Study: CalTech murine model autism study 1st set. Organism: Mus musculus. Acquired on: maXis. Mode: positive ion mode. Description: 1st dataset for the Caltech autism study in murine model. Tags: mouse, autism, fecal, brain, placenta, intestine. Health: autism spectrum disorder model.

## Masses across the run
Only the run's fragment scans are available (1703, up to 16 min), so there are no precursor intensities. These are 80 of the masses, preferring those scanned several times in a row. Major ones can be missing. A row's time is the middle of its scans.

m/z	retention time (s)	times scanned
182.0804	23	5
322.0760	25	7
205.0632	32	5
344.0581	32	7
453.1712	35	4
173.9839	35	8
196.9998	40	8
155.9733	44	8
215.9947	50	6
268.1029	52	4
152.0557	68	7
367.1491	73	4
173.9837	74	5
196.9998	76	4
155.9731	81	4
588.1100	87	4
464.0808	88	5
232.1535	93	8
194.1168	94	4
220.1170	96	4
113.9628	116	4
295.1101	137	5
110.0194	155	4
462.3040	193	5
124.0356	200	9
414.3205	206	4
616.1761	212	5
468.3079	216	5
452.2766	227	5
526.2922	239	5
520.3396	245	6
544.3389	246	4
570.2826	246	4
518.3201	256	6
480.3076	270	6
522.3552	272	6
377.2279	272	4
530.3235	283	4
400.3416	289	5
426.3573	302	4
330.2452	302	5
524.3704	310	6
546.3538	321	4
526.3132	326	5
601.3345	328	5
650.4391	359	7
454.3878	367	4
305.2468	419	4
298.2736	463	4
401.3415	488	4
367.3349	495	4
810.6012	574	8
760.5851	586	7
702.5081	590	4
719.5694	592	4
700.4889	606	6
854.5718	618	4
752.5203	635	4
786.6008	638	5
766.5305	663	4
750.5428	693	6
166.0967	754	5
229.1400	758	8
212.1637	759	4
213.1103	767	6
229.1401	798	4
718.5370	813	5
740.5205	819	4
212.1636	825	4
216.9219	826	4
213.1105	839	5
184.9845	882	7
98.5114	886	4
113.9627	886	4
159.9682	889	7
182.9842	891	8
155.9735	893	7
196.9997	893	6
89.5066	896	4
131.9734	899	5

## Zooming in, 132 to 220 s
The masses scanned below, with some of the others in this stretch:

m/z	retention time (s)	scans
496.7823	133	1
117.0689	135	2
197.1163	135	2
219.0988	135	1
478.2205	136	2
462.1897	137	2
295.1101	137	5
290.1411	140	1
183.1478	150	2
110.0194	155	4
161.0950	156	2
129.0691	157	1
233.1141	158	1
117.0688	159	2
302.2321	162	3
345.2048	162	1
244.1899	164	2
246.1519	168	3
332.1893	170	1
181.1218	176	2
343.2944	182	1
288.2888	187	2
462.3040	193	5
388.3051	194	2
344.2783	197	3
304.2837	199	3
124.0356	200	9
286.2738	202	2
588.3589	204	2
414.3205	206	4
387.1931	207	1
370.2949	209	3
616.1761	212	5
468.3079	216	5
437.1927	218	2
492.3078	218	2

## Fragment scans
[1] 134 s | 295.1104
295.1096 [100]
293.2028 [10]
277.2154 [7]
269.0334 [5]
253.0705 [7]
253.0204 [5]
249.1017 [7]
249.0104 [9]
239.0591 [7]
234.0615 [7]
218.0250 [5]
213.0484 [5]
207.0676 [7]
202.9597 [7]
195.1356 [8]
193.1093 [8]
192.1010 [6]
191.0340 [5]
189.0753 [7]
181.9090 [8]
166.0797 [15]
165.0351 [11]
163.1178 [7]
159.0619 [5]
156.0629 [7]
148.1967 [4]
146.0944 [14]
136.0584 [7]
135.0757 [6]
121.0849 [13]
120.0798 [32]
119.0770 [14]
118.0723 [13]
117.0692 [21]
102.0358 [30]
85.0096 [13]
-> Ion C14H19N2O3S+, likely [M+H]+ of C14H18N2O3S; structure open. A better scan would help confirm this.
Annotated peaks:
  295.1096 precursor
  239.0591 C11H13NO3S+•
  218.0250 C11H8NO2S+
  213.0484 C12H9N2S+
  193.1093 C11H15NO2+•
  192.1010 C11H14NO2+
  166.0797 C10H14S+•
  165.0351 C9H9OS+
  135.0757 C4H11N2O3+
  120.0798 C8H10N+
  117.0692 C9H9+
  102.0358 C4H8NS+
  85.0096 C4H5S+

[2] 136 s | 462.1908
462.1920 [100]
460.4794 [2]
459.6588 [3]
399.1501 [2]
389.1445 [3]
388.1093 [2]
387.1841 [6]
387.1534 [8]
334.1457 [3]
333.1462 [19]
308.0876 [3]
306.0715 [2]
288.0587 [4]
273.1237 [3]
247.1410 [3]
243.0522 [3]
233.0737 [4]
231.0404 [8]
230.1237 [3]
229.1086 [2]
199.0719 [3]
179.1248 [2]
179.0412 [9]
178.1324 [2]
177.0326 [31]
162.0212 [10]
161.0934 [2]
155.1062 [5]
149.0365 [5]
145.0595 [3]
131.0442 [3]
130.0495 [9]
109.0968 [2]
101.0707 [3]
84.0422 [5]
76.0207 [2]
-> Precursor loses C5H7NO3 to 333.1462. Small ions: 155.1062 C9H15O2+, 145.0595 C5H9N2O3+, 130.0495 C5H8NO3+, 101.0707 C4H9N2O+. Formula: undetermined. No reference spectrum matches.

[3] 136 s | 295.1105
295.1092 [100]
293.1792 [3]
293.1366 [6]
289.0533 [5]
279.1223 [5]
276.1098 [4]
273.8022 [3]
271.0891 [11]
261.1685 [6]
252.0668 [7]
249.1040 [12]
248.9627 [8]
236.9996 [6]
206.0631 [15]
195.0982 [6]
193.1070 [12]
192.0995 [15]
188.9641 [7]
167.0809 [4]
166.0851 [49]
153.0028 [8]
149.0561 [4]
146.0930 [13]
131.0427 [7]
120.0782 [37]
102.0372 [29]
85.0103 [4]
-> Ion C14H19N2O3S+, likely [M+H]+ of C14H18N2O3S; structure open. Class: Carboxylic acids and derivatives.
Annotated peaks:
  295.1092 precursor
  252.0668 C12H14NO3S+ (loss of C2H5N)
  249.1040 C13H17N2OS+ (loss of CH2O2)
  206.0631 C11H12NOS+ (loss of C3H7NO2)
  167.0809 C8H11N2O2+
  166.0851 C9H12NO2+
  102.0372 C4H8NS+
  85.0103 C4H5S+

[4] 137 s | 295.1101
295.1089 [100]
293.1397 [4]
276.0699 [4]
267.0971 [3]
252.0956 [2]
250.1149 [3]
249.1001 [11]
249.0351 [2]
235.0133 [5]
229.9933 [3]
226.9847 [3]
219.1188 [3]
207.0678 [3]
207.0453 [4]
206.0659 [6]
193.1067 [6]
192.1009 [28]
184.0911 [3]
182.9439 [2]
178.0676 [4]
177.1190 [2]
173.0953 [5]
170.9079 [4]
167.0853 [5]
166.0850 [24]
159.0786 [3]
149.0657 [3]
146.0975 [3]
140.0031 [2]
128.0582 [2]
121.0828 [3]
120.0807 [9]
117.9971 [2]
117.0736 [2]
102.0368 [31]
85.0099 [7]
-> Tentative composition C14H19N2O3S+. Class: Carboxylic acids and derivatives.
Annotated peaks:
  295.1089 precursor
  207.0453 C11H11O2S+ (loss of C3H8N2O)
  192.1009 C11H14NO2+
  178.0676 C10H12NS+
  173.0953 C12H13O+
  166.0850 C9H12NO2+
  120.0807 C8H10N+
  117.0736 C6H13S+
  102.0368 C4H8NS+
  85.0099 C4H5S+

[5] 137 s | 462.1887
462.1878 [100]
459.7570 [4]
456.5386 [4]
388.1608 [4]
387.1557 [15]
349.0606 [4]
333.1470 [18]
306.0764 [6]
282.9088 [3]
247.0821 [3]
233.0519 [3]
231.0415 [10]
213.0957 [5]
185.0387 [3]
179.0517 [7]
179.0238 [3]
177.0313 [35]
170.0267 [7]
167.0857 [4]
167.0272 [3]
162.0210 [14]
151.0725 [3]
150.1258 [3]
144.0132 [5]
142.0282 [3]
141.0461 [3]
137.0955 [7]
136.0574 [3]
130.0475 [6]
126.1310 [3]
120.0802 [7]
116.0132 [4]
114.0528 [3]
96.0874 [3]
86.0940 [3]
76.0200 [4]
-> Ion C19H32N3O8S+, likely [M+H]+ of C19H31N3O8S; structure open.
Annotated peaks:
  462.1878 precursor
  387.1557 C17H27N2O6S+ (loss of C2H5NO2)
  333.1470 C14H25N2O5S+
  306.0764 C12H18O7S+•
  231.0415 C8H11N2O4S+
  213.0957 C7H17O7+
  179.0517 C10H11OS+
  170.0267 C7H8NO2S+
  167.0857 C13H11+
  167.0272 C7H7N2OS+
  162.0210 C5H8NO3S+
  137.0955 C9H13O+
  120.0802 C8H10N+

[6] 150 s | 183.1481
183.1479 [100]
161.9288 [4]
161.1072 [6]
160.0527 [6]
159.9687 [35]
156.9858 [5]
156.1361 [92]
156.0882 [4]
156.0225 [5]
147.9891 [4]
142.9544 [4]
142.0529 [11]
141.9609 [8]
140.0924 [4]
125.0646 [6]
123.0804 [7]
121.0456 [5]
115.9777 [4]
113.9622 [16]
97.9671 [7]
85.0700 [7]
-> The ion is C10H19N2O+. A better scan would help confirm this. Much of the strong signal is not assigned to this ion.

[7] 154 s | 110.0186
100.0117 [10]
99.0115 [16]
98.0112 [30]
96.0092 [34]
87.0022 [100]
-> Reads as inorganic or metal-containing ion. A better scan would help confirm this.

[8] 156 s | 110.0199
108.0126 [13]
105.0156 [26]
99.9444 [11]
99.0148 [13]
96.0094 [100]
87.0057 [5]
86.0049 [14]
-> Reads as inorganic or metal-containing ion. A better scan would help confirm this.

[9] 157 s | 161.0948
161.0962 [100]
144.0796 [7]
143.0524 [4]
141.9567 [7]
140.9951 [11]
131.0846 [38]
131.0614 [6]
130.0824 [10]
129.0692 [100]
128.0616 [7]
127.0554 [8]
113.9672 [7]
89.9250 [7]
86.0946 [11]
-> Precursor loses CH2O to 131.0846, CH4O to 129.0692. Small ions: 131.0846 C10H11+, 129.0692 C10H9+. Formula: undetermined. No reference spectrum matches.

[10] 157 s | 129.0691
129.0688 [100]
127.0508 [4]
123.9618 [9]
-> Tentative composition C10H9+. A better scan would help confirm this.

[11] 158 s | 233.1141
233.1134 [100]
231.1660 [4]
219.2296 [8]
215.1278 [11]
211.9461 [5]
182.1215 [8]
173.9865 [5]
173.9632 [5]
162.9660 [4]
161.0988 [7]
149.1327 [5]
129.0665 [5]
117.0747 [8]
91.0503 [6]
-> The ion is C12H18NaO3+. Another ion of the same compound would help confirm this.

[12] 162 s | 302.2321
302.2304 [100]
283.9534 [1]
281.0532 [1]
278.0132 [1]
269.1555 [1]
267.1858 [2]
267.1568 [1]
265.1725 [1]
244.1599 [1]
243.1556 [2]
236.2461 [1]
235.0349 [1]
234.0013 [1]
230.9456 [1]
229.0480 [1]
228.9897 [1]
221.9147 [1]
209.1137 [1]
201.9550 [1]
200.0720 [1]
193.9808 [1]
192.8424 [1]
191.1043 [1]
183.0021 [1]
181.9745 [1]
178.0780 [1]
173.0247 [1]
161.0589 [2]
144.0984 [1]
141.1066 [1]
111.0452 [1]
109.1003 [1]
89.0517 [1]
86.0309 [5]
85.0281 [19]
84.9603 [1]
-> The ion is C16H32NO4+.
Annotated peaks:
  302.2304 precursor
  109.1003 C8H13+
  85.0281 C4H5O2+

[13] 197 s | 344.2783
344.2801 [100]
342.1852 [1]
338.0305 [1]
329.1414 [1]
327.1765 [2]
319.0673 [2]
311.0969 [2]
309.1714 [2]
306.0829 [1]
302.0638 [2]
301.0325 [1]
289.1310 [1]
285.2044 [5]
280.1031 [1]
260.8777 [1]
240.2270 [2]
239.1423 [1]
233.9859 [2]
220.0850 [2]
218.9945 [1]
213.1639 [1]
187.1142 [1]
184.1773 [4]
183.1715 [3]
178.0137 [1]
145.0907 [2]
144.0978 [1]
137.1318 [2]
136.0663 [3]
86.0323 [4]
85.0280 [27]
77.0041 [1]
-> The ion is C19H38NO4+. Class: Fatty Acyls.
Annotated peaks:
  344.2801 precursor
  285.2044 C16H29O4+ (loss of C3H9N)
  213.1639 C16H21+
  137.1318 C10H17+
  85.0280 C4H5O2+

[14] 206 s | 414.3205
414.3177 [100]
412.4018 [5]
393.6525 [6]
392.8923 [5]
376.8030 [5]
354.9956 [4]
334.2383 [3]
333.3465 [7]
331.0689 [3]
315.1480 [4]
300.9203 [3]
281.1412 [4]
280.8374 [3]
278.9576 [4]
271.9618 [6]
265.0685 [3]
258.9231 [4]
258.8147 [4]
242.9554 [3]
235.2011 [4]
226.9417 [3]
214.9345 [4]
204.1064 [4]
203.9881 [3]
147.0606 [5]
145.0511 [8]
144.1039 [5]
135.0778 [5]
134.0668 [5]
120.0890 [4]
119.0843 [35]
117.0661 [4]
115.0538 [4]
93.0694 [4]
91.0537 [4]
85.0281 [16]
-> Tentative composition C23H44NO5+.

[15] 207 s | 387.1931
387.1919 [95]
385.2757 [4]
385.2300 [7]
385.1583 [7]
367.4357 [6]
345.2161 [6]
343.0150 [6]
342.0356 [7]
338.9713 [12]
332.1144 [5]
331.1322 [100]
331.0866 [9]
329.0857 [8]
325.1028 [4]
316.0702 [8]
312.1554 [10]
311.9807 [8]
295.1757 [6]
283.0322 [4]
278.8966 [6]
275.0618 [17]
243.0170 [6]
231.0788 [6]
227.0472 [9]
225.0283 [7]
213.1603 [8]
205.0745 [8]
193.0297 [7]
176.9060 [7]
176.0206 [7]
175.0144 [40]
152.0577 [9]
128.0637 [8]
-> Tentative composition C21H27N2O5+. A better scan would help confirm this.

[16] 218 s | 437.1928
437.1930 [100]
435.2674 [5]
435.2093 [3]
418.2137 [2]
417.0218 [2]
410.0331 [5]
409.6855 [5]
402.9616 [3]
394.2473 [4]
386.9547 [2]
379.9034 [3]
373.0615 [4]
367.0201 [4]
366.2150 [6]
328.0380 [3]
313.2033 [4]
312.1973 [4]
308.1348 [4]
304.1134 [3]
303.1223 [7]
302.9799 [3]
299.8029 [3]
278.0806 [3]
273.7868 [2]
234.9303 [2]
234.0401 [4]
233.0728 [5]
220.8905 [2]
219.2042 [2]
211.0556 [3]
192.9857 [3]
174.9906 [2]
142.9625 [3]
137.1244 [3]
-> The ion is C24H30NaO6+. Another ion of the same compound would help confirm this.

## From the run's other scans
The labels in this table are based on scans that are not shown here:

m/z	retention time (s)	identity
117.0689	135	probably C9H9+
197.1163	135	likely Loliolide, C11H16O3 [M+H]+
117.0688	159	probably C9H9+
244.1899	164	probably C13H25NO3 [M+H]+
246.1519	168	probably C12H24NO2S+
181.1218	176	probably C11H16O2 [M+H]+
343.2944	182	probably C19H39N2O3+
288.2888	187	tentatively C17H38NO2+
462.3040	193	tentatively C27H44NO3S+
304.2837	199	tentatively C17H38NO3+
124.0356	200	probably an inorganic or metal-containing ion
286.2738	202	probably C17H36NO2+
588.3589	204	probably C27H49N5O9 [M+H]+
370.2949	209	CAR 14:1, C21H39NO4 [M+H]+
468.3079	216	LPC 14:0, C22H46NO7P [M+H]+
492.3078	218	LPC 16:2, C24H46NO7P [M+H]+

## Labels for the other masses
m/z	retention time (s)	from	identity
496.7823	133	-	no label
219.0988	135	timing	probably [M+Na]+ of the molecule that gives 197.1163 (likely Loliolide)
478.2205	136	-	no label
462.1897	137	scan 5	probably C19H31N3O8S [M+H]+
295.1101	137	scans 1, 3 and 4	probably C14H18N2O3S [M+H]+
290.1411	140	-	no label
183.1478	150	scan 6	probably C10H19N2O+ (the spectrum may be mixed)
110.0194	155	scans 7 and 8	probably an inorganic or metal-containing ion
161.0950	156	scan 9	no label
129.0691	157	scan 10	tentatively C10H9+
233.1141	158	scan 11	probably C12H18NaO3+
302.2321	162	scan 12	C16H32NO4+
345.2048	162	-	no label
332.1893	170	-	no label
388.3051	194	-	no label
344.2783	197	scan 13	C19H38NO4+
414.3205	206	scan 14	tentatively C23H44NO5+
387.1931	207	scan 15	tentatively C21H27N2O5+
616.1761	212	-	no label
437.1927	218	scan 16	probably C24H30NaO6+

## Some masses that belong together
- At 135 s, 2 masses probably come from one molecule, likely Loliolide (C11H16O3): 197.1163 [M+H]+ and 219.0988 [M+Na]+.